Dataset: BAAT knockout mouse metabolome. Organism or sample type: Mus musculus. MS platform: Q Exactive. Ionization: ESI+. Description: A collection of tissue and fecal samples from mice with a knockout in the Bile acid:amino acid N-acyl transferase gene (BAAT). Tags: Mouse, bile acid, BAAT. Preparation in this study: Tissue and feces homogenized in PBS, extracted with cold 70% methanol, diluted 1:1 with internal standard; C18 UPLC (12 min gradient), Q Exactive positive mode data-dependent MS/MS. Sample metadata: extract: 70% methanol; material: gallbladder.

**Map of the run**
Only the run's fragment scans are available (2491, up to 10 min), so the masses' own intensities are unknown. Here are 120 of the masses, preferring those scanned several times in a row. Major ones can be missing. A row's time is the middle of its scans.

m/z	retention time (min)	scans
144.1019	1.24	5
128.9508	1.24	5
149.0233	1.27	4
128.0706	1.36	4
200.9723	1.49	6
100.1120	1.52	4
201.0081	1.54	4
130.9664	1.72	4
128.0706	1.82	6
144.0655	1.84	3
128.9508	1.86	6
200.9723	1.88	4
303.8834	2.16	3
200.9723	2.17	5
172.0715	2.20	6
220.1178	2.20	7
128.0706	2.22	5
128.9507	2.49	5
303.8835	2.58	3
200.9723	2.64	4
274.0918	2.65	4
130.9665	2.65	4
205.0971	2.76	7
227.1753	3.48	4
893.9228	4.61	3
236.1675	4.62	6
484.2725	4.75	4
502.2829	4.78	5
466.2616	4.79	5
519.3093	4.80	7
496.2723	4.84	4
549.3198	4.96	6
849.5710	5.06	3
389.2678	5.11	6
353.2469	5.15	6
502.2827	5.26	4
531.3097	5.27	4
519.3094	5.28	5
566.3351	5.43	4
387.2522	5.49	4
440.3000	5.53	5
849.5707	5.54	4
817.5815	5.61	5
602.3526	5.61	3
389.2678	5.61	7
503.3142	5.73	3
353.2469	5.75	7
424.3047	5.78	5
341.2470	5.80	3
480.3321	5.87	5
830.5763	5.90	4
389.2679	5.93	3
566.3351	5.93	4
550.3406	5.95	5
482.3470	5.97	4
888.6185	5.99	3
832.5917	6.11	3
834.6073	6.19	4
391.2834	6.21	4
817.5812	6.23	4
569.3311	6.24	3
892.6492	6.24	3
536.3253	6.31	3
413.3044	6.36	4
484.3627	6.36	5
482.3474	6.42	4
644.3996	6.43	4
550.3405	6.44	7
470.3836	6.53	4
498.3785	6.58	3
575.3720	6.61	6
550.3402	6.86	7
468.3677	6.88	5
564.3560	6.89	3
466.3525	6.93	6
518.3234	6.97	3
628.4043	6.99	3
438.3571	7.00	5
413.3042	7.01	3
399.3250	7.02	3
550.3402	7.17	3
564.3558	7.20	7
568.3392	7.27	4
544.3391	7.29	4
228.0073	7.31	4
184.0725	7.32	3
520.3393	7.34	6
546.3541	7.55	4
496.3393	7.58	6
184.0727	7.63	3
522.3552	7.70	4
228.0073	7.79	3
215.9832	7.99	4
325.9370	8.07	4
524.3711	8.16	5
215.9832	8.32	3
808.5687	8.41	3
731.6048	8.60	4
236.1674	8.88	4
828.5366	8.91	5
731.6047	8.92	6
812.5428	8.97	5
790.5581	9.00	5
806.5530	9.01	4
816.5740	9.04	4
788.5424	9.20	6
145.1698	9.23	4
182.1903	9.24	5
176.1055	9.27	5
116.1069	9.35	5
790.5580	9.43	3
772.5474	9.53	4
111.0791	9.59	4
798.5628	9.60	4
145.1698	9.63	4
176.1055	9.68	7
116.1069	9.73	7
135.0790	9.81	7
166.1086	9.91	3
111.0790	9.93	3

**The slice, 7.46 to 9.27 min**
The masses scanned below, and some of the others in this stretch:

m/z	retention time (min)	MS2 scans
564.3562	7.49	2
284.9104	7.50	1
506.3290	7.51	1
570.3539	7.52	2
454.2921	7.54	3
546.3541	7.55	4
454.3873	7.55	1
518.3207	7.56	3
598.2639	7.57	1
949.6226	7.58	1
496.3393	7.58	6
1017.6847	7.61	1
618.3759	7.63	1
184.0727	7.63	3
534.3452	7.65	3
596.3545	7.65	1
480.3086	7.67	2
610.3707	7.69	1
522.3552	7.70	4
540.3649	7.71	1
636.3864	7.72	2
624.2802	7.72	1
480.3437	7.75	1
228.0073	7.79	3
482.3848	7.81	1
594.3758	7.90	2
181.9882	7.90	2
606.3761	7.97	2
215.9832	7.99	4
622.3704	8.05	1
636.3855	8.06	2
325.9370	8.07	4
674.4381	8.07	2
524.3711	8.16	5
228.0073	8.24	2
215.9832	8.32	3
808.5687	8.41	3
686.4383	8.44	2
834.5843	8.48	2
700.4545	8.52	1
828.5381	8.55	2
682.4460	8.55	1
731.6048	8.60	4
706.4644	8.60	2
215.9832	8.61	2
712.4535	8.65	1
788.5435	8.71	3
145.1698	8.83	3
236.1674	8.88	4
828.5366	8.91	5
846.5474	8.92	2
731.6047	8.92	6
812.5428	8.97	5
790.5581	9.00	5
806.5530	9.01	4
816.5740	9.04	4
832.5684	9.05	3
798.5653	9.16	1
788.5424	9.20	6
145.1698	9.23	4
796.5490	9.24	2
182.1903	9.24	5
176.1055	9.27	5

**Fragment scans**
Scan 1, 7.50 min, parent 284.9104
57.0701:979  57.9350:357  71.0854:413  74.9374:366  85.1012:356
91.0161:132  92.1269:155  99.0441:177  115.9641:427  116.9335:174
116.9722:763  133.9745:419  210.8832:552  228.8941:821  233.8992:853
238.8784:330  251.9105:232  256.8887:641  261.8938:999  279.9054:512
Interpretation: Likely inorganic or metal-containing ion. (p = 0.80)

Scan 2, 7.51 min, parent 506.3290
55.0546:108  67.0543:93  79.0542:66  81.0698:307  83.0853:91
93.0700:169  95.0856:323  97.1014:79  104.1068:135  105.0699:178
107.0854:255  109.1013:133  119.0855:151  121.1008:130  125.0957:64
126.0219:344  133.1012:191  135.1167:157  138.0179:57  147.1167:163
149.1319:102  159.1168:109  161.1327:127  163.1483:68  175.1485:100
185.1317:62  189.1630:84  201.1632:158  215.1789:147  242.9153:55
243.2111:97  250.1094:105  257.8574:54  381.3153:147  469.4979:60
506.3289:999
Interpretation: [M+H-2H2O]+ of C29H51NO6S; a weak lead is 3alpha,7alpha-dihydroxy-5beta-cholestan-26-oyl taurine, CC(CCCC(C)C1CCC2C3C(O)CC4CC(O)CCC4(C)C3CCC12C)C(=O)NCCS(=O)(=O)O or something close to it. (p = 0.50). Class: Steroids and steroid derivatives.
Candidates for C29H51NO6S [M+H-2H2O]+, with the chance of each: 3alpha,7alpha-dihydroxy-5beta-cholestan-26-oyl taurine, CC(CCCC(C)C1CCC2C3C(O)CC4CC(O)CCC4(C)C3CCC12C)C(=O)NCCS(=O)(=O)O 39% | not listed 61%
Peak assignments: 506.3289 = precursor | 381.3153 = C27H41O+ | 243.2111 = C18H27+ | 215.1789 = C16H23+ | 201.1632 = C15H21+ | 189.1630 = C14H21+ | 185.1317 = C14H17+ | 175.1485 = C13H19+ | 163.1483 = C12H19+ | 161.1327 = C12H17+ | 159.1168 = C12H15+ | 149.1319 = C11H17+ | 147.1167 = C11H15+ | 138.0179 = C6H4NO3+ | 135.1167 = C10H15+ | 133.1012 = C10H13+ | 126.0219 = C2H8NO3S+ | 125.0957 = C8H13O+ | 121.1008 = C9H13+ | 119.0855 = C9H11+ | 109.1013 = C8H13+ | 107.0854 = C8H11+ | 105.0699 = C8H9+ | 104.1068 = C5H14NO+ | 97.1014 = C7H13+ | 95.0856 = C7H11+ | 93.0700 = C7H9+ | 83.0853 = C6H11+ | 81.0698 = C6H9+ | 79.0542 = C6H7+ | 67.0543 = C5H7+ | 55.0546 = C4H7+

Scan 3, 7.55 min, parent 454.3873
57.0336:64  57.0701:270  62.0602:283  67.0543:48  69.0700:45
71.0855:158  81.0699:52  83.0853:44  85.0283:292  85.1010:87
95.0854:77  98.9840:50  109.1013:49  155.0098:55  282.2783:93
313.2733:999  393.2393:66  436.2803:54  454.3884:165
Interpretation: Best ion formula, uncertain: C27H52NO4+. A better scan would help confirm this. (p = 0.86).
Peak assignments: 454.3884 = precursor | 313.2733 = C19H37O3+ | 282.2783 = C18H36NO+ | 109.1013 = C8H13+ | 95.0854 = C7H11+ | 85.1010 = C6H13+ | 85.0283 = C4H5O2+ | 83.0853 = C6H11+ | 81.0699 = C6H9+ | 71.0855 = C5H11+ | 69.0700 = C5H9+ | 67.0543 = C5H7+ | 62.0602 = C2H8NO+ | 57.0701 = C4H9+ | 57.0336 = C3H5O+

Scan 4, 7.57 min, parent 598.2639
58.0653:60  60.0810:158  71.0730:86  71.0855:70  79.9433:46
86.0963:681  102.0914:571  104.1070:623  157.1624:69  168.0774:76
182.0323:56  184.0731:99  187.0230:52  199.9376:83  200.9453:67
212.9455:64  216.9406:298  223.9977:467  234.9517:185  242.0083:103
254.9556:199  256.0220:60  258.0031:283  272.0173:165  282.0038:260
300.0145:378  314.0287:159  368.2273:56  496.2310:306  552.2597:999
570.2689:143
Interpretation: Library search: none. Formula candidates: C27H45NNaO10S+, score 0.13. Precursor loses CO to 570.2689, CH2O2 to 552.2597. Low-mass fragments fit 104.1070 C5H14NO+, 102.0914 C5H12NO+, 86.0963 C5H12N+, 71.0855 C5H11+, 60.0810 C3H10N+, 58.0653 C3H8N+. Often a marker: 104.1070 (choline); isomers are possible.

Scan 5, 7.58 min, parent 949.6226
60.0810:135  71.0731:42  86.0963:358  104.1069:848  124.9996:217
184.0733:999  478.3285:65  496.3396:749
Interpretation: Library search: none. No confident formula. Low-mass fragments fit 104.1069 C5H14NO+, 86.0963 C5H12N+, 60.0810 C3H10N+. Often a marker: 104.1069 (choline); isomers are possible.

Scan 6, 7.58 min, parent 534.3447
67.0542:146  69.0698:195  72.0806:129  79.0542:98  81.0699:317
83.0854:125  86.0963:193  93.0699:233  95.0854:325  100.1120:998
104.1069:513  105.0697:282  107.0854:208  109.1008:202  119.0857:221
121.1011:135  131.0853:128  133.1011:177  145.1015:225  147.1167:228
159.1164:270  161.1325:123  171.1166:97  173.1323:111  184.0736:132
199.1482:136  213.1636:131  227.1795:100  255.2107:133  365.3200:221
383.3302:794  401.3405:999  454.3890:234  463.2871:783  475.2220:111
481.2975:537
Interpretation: The ion is C27H52NO7S+. (p = 0.90). Class: Steroids and steroid derivatives. A better scan would help confirm this.
Peak assignments: 481.2975 = C27H45O5S+ (2 H2O + NH3 lost) | 463.2871 = C27H43O4S+ | 454.3890 = C27H52NO4+ (SO3 lost) | 255.2107 = C19H27+ | 227.1795 = C17H23+ | 213.1636 = C16H21+ | 199.1482 = C15H19+ | 173.1323 = C13H17+ | 171.1166 = C13H15+ | 161.1325 = C12H17+ | 159.1164 = C12H15+ | 147.1167 = C11H15+ | 145.1015 = C11H13+ | 133.1011 = C10H13+ | 131.0853 = C10H11+ | 121.1011 = C9H13+ | 119.0857 = C9H11+ | 109.1008 = C8H13+ | 107.0854 = C8H11+ | 105.0697 = C8H9+ | 95.0854 = C7H11+ | 93.0699 = C7H9+ | 83.0854 = C6H11+ | 81.0699 = C6H9+ | 79.0542 = C6H7+ | 69.0698 = C5H9+ | 67.0542 = C5H7+

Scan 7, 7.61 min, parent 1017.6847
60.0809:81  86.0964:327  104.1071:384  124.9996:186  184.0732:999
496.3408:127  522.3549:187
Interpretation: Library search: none. No confident formula. Low-mass fragments fit 104.1071 C5H14NO+, 86.0964 C5H12N+, 60.0809 C3H10N+. Often a marker: 104.1071 (choline); isomers are possible.

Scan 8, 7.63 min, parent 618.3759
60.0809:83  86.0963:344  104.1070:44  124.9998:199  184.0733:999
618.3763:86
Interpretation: Best ion formula, uncertain: C31H57NO9P+. (p = 0.62).
Peak assignments: 618.3763 = precursor | 184.0733 = C5H15NO4P+ | 124.9998 = C2H6O4P+ | 104.1070 = C5H14NO+ | 86.0963 = C5H12N+ | 60.0809 = C3H10N+

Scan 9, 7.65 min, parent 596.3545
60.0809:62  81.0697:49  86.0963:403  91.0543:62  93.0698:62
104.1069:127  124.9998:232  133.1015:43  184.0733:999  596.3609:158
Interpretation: Likely the lipid PC 20:1;O2 (C28H54NO10P, [M+H]+). (p = 0.75).
Peak assignments: 596.3609 = precursor | 184.0733 = C5H15NO4P+ | 133.1015 = C10H13+ | 124.9998 = C2H6O4P+ | 104.1069 = C5H14NO+ | 93.0698 = C7H9+ | 91.0543 = C7H7+ | 86.0963 = C5H12N+ | 81.0697 = C6H9+ | 60.0809 = C3H10N+

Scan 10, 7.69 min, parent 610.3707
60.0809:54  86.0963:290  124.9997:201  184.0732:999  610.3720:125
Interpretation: Tentatively the lipid PC 21:1;O2 (C29H56NO10P, [M+H]+). (p = 0.97).
Peak assignments: 610.3720 = precursor | 184.0732 = C5H15NO4P+ | 124.9997 = C2H6O4P+ | 86.0963 = C5H12N+ | 60.0809 = C3H10N+

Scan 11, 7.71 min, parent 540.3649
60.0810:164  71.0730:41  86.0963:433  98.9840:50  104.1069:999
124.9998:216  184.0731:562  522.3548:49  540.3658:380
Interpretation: Likely formula C26H54NO8P ([M+H]+, ion C26H55NO8P+). (p = 0.95). Class: Glycerophospholipids.
Peak assignments: 540.3658 = precursor | 522.3548 = C26H53NO7P+ (H2O lost) | 184.0731 = C5H15NO4P+ | 124.9998 = C2H6O4P+ | 104.1069 = C5H14NO+ | 98.9840 = H4O4P+ | 86.0963 = C5H12N+ | 60.0810 = C3H10N+

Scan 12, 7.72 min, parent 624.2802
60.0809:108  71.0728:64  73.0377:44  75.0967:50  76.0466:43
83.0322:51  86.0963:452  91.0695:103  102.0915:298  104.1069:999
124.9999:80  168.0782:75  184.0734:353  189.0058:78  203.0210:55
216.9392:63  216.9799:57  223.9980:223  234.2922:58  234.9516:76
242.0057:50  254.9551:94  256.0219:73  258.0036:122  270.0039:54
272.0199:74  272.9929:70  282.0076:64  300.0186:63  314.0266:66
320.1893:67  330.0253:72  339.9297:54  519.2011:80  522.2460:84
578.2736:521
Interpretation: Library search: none. No confident formula. Precursor loses CH2O2 to 578.2736. Low-mass fragments fit 104.1069 C5H14NO+, 102.0915 C5H12NO+, 86.0963 C5H12N+, 60.0809 C3H10N+. Often a marker: 104.1069 (choline); isomers are possible.

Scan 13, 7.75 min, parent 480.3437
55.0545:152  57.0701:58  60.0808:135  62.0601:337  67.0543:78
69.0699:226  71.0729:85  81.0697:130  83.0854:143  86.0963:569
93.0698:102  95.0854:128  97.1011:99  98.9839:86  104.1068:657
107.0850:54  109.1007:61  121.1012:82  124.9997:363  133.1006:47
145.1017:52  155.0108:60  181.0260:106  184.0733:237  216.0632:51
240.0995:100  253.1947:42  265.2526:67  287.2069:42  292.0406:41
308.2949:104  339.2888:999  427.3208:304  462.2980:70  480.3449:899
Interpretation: Likely the lipid LPC O-16:1 (C24H50NO6P, [M+H]+). (p = 0.84).
Peak assignments: 480.3449 = precursor | 339.2888 = C21H39O3+ | 308.2949 = C20H38NO+ | 265.2526 = C18H33O+ | 253.1947 = C19H25+ | 240.0995 = C8H19NO5P+ | 216.0632 = C5H15NO6P+ | 184.0733 = C5H15NO4P+ | 181.0260 = C5H10O5P+ | 155.0108 = C3H8O5P+ | 145.1017 = C11H13+ | 133.1006 = C10H13+ | 124.9997 = C2H6O4P+ | 121.1012 = C9H13+ | 109.1007 = C8H13+ | 107.0850 = C8H11+ | 104.1068 = C5H14NO+ | 98.9839 = H4O4P+ | 97.1011 = C7H13+ | 95.0854 = C7H11+ | 93.0698 = C7H9+ | 86.0963 = C5H12N+ | 83.0854 = C6H11+ | 81.0697 = C6H9+ | 69.0699 = C5H9+ | 67.0543 = C5H7+ | 62.0601 = C2H8NO+ | 60.0808 = C3H10N+ | 57.0701 = C4H9+ | 55.0545 = C4H7+

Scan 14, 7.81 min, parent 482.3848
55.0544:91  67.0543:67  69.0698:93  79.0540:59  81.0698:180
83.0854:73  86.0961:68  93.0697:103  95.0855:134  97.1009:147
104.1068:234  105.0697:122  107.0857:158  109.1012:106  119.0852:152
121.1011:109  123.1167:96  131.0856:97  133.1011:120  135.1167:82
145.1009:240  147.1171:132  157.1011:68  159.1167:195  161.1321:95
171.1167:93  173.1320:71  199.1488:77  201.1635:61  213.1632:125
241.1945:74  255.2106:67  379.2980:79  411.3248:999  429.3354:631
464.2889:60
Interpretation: The ion is C28H52NO5+. (p = 0.98). Class: Steroids and steroid derivatives.
Peak assignments: 429.3354 = C28H45O3+ (2 H2O + NH3 lost) | 411.3248 = C28H43O2+ | 379.2980 = C27H39O+ | 255.2106 = C19H27+ | 241.1945 = C18H25+ | 213.1632 = C16H21+ | 201.1635 = C15H21+ | 199.1488 = C15H19+ | 173.1320 = C13H17+ | 171.1167 = C13H15+ | 161.1321 = C12H17+ | 159.1167 = C12H15+ | 157.1011 = C12H13+ | 147.1171 = C11H15+ | 145.1009 = C11H13+ | 135.1167 = C10H15+ | 133.1011 = C10H13+ | 131.0856 = C10H11+ | 123.1167 = C9H15+ | 121.1011 = C9H13+ | 119.0852 = C9H11+ | 109.1012 = C8H13+ | 107.0857 = C8H11+ | 105.0697 = C8H9+ | 97.1009 = C7H13+ | 95.0855 = C7H11+ | 93.0697 = C7H9+ | 83.0854 = C6H11+ | 81.0698 = C6H9+ | 79.0540 = C6H7+ | 69.0698 = C5H9+ | 67.0543 = C5H7+ | 55.0544 = C4H7+

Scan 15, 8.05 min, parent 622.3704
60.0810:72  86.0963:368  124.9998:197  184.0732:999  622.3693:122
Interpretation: The ion is C30H57NO10P+. (p = 0.97). Class: Glycerophospholipids.
Peak assignments: 622.3693 = precursor | 184.0732 = C5H15NO4P+ | 124.9998 = C2H6O4P+ | 86.0963 = C5H12N+ | 60.0810 = C3H10N+

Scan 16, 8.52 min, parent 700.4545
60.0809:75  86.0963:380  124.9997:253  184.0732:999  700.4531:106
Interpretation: Best ion formula, uncertain: C35H68NNaO9P+. Another ion of the same compound would help confirm this. (p = 0.51).
Peak assignments: 700.4531 = precursor | 86.0963 = C5H12N+ | 60.0809 = C3H10N+

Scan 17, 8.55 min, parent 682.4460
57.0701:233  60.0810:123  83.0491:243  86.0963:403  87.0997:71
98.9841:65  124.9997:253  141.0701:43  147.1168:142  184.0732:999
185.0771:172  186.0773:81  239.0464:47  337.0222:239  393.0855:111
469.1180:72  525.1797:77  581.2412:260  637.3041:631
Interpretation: Precursor ion composition C37H65NO8P+; no structure assigned.
Peak assignments: 239.0464 = C11H12O4P+ | 184.0732 = C5H15NO4P+ | 147.1168 = C11H15+ | 141.0701 = C11H9+ | 124.9997 = C2H6O4P+ | 98.9841 = H4O4P+ | 86.0963 = C5H12N+ | 83.0491 = C5H7O+ | 60.0810 = C3H10N+ | 57.0701 = C4H9+

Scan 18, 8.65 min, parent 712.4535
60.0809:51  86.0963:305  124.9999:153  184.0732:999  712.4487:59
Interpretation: The ion is C38H67NO9P+. (p = 0.96).
Peak assignments: 712.4487 = precursor | 184.0732 = C5H15NO4P+ | 124.9999 = C2H6O4P+ | 86.0963 = C5H12N+ | 60.0809 = C3H10N+

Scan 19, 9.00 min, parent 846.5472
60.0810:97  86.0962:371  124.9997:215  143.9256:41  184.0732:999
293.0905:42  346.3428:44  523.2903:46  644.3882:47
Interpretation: Tentatively the lipid PC 36:4;O4 (C44H80NO12P, [M+H]+). (p = 0.50).
Peak assignments: 523.2903 = C28H43O9+ | 184.0732 = C5H15NO4P+ | 124.9997 = C2H6O4P+ | 86.0962 = C5H12N+ | 60.0810 = C3H10N+

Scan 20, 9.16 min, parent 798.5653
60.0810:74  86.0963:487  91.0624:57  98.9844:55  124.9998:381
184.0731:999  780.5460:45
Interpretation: Lipid PC 36:4;O (C44H80NO9P, [M+H]+); chains and positions are not fixed. (p = 0.93).
Peak assignments: 184.0731 = C5H15NO4P+ | 124.9998 = C2H6O4P+ | 98.9844 = H4O4P+ | 86.0963 = C5H12N+ | 60.0810 = C3H10N+

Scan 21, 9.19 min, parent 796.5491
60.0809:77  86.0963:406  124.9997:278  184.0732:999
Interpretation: Likely formula C44H78NO9P ([M+H]+, ion C44H79NO9P+). (p = 0.81). Class: Glycerophospholipids.
Peak assignments: 184.0732 = C5H15NO4P+ | 124.9997 = C2H6O4P+ | 86.0963 = C5H12N+ | 60.0809 = C3H10N+

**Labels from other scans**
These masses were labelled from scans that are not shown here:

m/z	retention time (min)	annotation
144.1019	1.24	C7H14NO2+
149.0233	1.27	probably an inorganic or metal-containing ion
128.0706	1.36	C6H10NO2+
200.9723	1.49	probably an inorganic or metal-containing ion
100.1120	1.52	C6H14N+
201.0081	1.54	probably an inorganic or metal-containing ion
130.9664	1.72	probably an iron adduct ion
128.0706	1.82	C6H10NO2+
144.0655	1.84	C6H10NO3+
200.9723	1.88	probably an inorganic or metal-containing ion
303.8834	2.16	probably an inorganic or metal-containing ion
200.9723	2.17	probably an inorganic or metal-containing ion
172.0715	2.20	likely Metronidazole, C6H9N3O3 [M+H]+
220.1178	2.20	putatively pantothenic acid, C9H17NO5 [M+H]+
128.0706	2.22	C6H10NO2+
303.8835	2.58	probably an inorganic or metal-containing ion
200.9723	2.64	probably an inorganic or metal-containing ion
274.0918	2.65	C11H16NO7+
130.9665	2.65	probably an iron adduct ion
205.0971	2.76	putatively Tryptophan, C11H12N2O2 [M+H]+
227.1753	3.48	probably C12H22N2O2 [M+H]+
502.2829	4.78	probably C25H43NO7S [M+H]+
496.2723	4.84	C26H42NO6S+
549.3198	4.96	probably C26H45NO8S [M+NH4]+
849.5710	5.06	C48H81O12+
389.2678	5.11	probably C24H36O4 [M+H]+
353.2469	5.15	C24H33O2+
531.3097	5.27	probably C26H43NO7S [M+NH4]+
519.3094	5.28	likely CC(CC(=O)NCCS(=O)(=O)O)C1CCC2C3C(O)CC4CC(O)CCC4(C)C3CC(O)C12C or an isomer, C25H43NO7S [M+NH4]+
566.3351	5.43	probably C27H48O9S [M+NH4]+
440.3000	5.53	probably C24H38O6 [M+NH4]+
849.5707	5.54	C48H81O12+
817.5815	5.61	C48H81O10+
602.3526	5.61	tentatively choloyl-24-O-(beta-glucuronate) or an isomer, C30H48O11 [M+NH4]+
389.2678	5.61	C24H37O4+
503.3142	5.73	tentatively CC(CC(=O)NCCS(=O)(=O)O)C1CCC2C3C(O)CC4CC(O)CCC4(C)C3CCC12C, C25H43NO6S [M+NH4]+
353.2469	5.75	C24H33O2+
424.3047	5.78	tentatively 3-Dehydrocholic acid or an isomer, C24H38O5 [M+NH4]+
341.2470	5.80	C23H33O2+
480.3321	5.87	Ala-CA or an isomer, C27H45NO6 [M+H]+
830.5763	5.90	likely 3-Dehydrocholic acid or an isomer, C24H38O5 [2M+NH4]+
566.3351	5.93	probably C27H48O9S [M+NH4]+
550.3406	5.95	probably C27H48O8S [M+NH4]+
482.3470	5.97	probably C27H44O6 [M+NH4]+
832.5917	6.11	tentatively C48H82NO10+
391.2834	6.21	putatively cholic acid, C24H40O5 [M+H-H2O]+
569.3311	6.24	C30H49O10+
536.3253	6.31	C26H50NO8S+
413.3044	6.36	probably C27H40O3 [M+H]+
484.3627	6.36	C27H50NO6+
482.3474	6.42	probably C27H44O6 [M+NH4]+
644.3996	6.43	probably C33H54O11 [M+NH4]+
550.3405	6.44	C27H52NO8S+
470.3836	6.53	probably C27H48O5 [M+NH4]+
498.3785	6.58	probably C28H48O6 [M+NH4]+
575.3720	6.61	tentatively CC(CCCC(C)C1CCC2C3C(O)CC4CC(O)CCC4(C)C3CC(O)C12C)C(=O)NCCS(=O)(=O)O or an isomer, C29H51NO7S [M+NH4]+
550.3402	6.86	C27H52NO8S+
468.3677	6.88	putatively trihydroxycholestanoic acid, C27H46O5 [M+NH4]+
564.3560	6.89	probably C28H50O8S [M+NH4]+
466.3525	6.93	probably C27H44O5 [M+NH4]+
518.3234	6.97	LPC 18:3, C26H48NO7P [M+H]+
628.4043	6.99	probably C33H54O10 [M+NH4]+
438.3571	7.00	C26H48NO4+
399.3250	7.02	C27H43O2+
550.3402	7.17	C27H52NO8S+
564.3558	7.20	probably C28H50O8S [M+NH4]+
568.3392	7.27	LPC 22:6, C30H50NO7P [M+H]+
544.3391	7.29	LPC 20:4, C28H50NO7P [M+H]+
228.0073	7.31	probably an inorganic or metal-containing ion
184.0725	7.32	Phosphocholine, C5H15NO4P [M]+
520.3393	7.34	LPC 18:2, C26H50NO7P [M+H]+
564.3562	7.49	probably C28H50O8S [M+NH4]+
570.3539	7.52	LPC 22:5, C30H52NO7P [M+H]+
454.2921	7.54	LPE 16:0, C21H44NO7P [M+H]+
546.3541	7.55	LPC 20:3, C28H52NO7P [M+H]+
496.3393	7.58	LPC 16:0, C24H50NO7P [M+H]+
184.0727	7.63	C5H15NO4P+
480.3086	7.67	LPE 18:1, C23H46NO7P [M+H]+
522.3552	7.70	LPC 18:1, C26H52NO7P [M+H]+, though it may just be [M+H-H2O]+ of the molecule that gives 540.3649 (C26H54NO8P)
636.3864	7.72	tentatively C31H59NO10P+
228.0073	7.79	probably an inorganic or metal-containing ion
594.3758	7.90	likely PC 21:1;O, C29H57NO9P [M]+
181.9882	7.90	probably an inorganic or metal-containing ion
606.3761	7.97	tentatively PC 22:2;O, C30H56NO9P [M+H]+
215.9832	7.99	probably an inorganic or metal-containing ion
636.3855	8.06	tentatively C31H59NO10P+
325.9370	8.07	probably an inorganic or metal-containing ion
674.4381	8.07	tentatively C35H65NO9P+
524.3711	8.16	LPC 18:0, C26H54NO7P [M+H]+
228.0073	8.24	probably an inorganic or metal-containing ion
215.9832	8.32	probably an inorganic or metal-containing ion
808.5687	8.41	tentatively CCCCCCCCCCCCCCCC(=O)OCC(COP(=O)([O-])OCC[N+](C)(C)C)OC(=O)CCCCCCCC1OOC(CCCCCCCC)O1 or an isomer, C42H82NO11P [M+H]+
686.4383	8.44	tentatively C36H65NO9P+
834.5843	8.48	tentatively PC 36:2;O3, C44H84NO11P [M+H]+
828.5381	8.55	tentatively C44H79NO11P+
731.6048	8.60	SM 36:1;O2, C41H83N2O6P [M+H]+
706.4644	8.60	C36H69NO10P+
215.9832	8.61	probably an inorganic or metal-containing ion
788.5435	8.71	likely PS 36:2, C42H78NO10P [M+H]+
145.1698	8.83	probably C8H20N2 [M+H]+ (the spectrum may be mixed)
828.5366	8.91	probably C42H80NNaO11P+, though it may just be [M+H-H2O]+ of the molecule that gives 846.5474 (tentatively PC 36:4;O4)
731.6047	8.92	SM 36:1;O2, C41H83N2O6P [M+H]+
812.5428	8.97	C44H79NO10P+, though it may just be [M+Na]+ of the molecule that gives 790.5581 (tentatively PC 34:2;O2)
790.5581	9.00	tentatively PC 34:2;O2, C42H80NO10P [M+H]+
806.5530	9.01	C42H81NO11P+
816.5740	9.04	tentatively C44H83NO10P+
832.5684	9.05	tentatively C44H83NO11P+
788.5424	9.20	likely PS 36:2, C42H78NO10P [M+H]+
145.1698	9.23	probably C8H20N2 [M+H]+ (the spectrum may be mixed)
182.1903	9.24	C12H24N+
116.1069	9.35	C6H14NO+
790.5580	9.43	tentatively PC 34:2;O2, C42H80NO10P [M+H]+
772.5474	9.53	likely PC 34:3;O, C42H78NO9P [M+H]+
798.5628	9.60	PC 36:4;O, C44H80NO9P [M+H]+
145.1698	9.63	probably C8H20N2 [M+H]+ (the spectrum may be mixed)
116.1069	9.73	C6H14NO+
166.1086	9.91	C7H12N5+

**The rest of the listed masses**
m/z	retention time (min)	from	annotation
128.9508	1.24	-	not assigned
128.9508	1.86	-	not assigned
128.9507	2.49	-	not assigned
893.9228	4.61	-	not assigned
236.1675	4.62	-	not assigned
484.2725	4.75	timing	probably [M+H-H2O]+ of the molecule that gives 502.2829 (C25H43NO7S)
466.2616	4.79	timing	probably [M+H-2H2O]+ of the molecule that gives 502.2829 (C25H43NO7S)
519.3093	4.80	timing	probably [M+NH4]+ of the molecule that gives 502.2829 (C25H43NO7S)
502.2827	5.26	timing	probably [M+H]+ of the molecule that gives 519.3094 (C25H43NO7S)
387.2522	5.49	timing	probably [M+H-2H2O]+ of the molecule that gives 440.3000 (C24H38O6)
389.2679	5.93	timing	probably [M+H-H2O]+ of the molecule that gives 830.5763 (likely 3-Dehydrocholic acid or an isomer)
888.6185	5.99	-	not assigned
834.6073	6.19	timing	probably [2M+NH4]+ of the molecule that gives 391.2834 (putatively cholic acid)
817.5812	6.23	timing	probably [2M+H]+ of the molecule that gives 391.2834 (putatively cholic acid)
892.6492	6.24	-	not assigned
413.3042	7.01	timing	probably [M+H-2H2O]+ of the molecule that gives 466.3525 (C27H44O5)
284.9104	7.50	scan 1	probably an inorganic or metal-containing ion
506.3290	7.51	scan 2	tentatively 3alpha,7alpha-dihydroxy-5beta-cholestan-26-oyl taurine or an isomer, C29H51NO6S [M+H-2H2O]+
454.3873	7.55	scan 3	tentatively C27H52NO4+
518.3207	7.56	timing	probably [M+Na]+ of the molecule that gives 496.3393 (LPC 16:0)
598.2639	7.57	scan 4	not assigned
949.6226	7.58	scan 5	not assigned
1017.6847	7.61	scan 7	not assigned
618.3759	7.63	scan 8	tentatively C31H57NO9P+
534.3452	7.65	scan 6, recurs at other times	probably C27H52NO7S+ (perhaps background, or a peak's tail)
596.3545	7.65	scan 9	likely PC 20:1;O2, C28H54NO10P [M+H]+
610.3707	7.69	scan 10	tentatively PC 21:1;O2, C29H56NO10P [M+H]+
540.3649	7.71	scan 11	probably C26H54NO8P [M+H]+
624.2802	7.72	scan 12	not assigned
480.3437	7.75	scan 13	likely LPC O-16:1, C24H50NO6P [M+H]+
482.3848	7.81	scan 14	C28H52NO5+
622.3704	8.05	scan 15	C30H57NO10P+
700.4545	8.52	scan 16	tentatively C35H68NNaO9P+
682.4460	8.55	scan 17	C37H65NO8P+
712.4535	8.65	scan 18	C38H67NO9P+
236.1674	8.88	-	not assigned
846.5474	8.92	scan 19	tentatively PC 36:4;O4, C44H80NO12P [M+H]+
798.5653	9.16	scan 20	PC 36:4;O, C44H80NO9P [M+H]+
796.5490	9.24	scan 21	probably C44H78NO9P [M+H]+
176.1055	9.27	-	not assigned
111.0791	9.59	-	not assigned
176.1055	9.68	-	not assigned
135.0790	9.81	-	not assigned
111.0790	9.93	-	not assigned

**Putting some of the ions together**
- At 4.78 min, 4 masses probably come from one molecule, C25H43NO7S: 502.2829 [M+H]+, 519.3093 [M+NH4]+, 484.2725 [M+H-H2O]+ and 466.2616 [M+H-2H2O]+.
- At 5.28 min, 2 masses probably come from one molecule, likely CC(CC(=O)NCCS(=O)(=O)O)C1CCC2C3C(O)CC4CC(O)CCC4(C)C3CC(O)C12C or an isomer (C25H43NO7S): 519.3094 [M+NH4]+ and 502.2827 [M+H]+.
- At 5.53 min, 2 masses probably come from one molecule, C24H38O6: 440.3000 [M+NH4]+ and 387.2522 [M+H-2H2O]+.
- At 5.90 min, 2 masses probably come from one molecule, likely 3-Dehydrocholic acid or an isomer (C24H38O5): 830.5763 [2M+NH4]+ and 389.2679 [M+H-H2O]+.
- At 6.21 min, 3 masses probably come from one molecule, putatively cholic acid (C24H40O5): 391.2834 [M+H-H2O]+, 817.5812 [2M+H]+ and 834.6073 [2M+NH4]+.
- At 6.93 min, 2 masses probably come from one molecule, C27H44O5: 466.3525 [M+NH4]+ and 413.3042 [M+H-2H2O]+.
- At 7.58 min, 2 masses probably come from one molecule, LPC 16:0 (C24H50NO7P): 496.3393 [M+H]+ and 518.3207 [M+Na]+.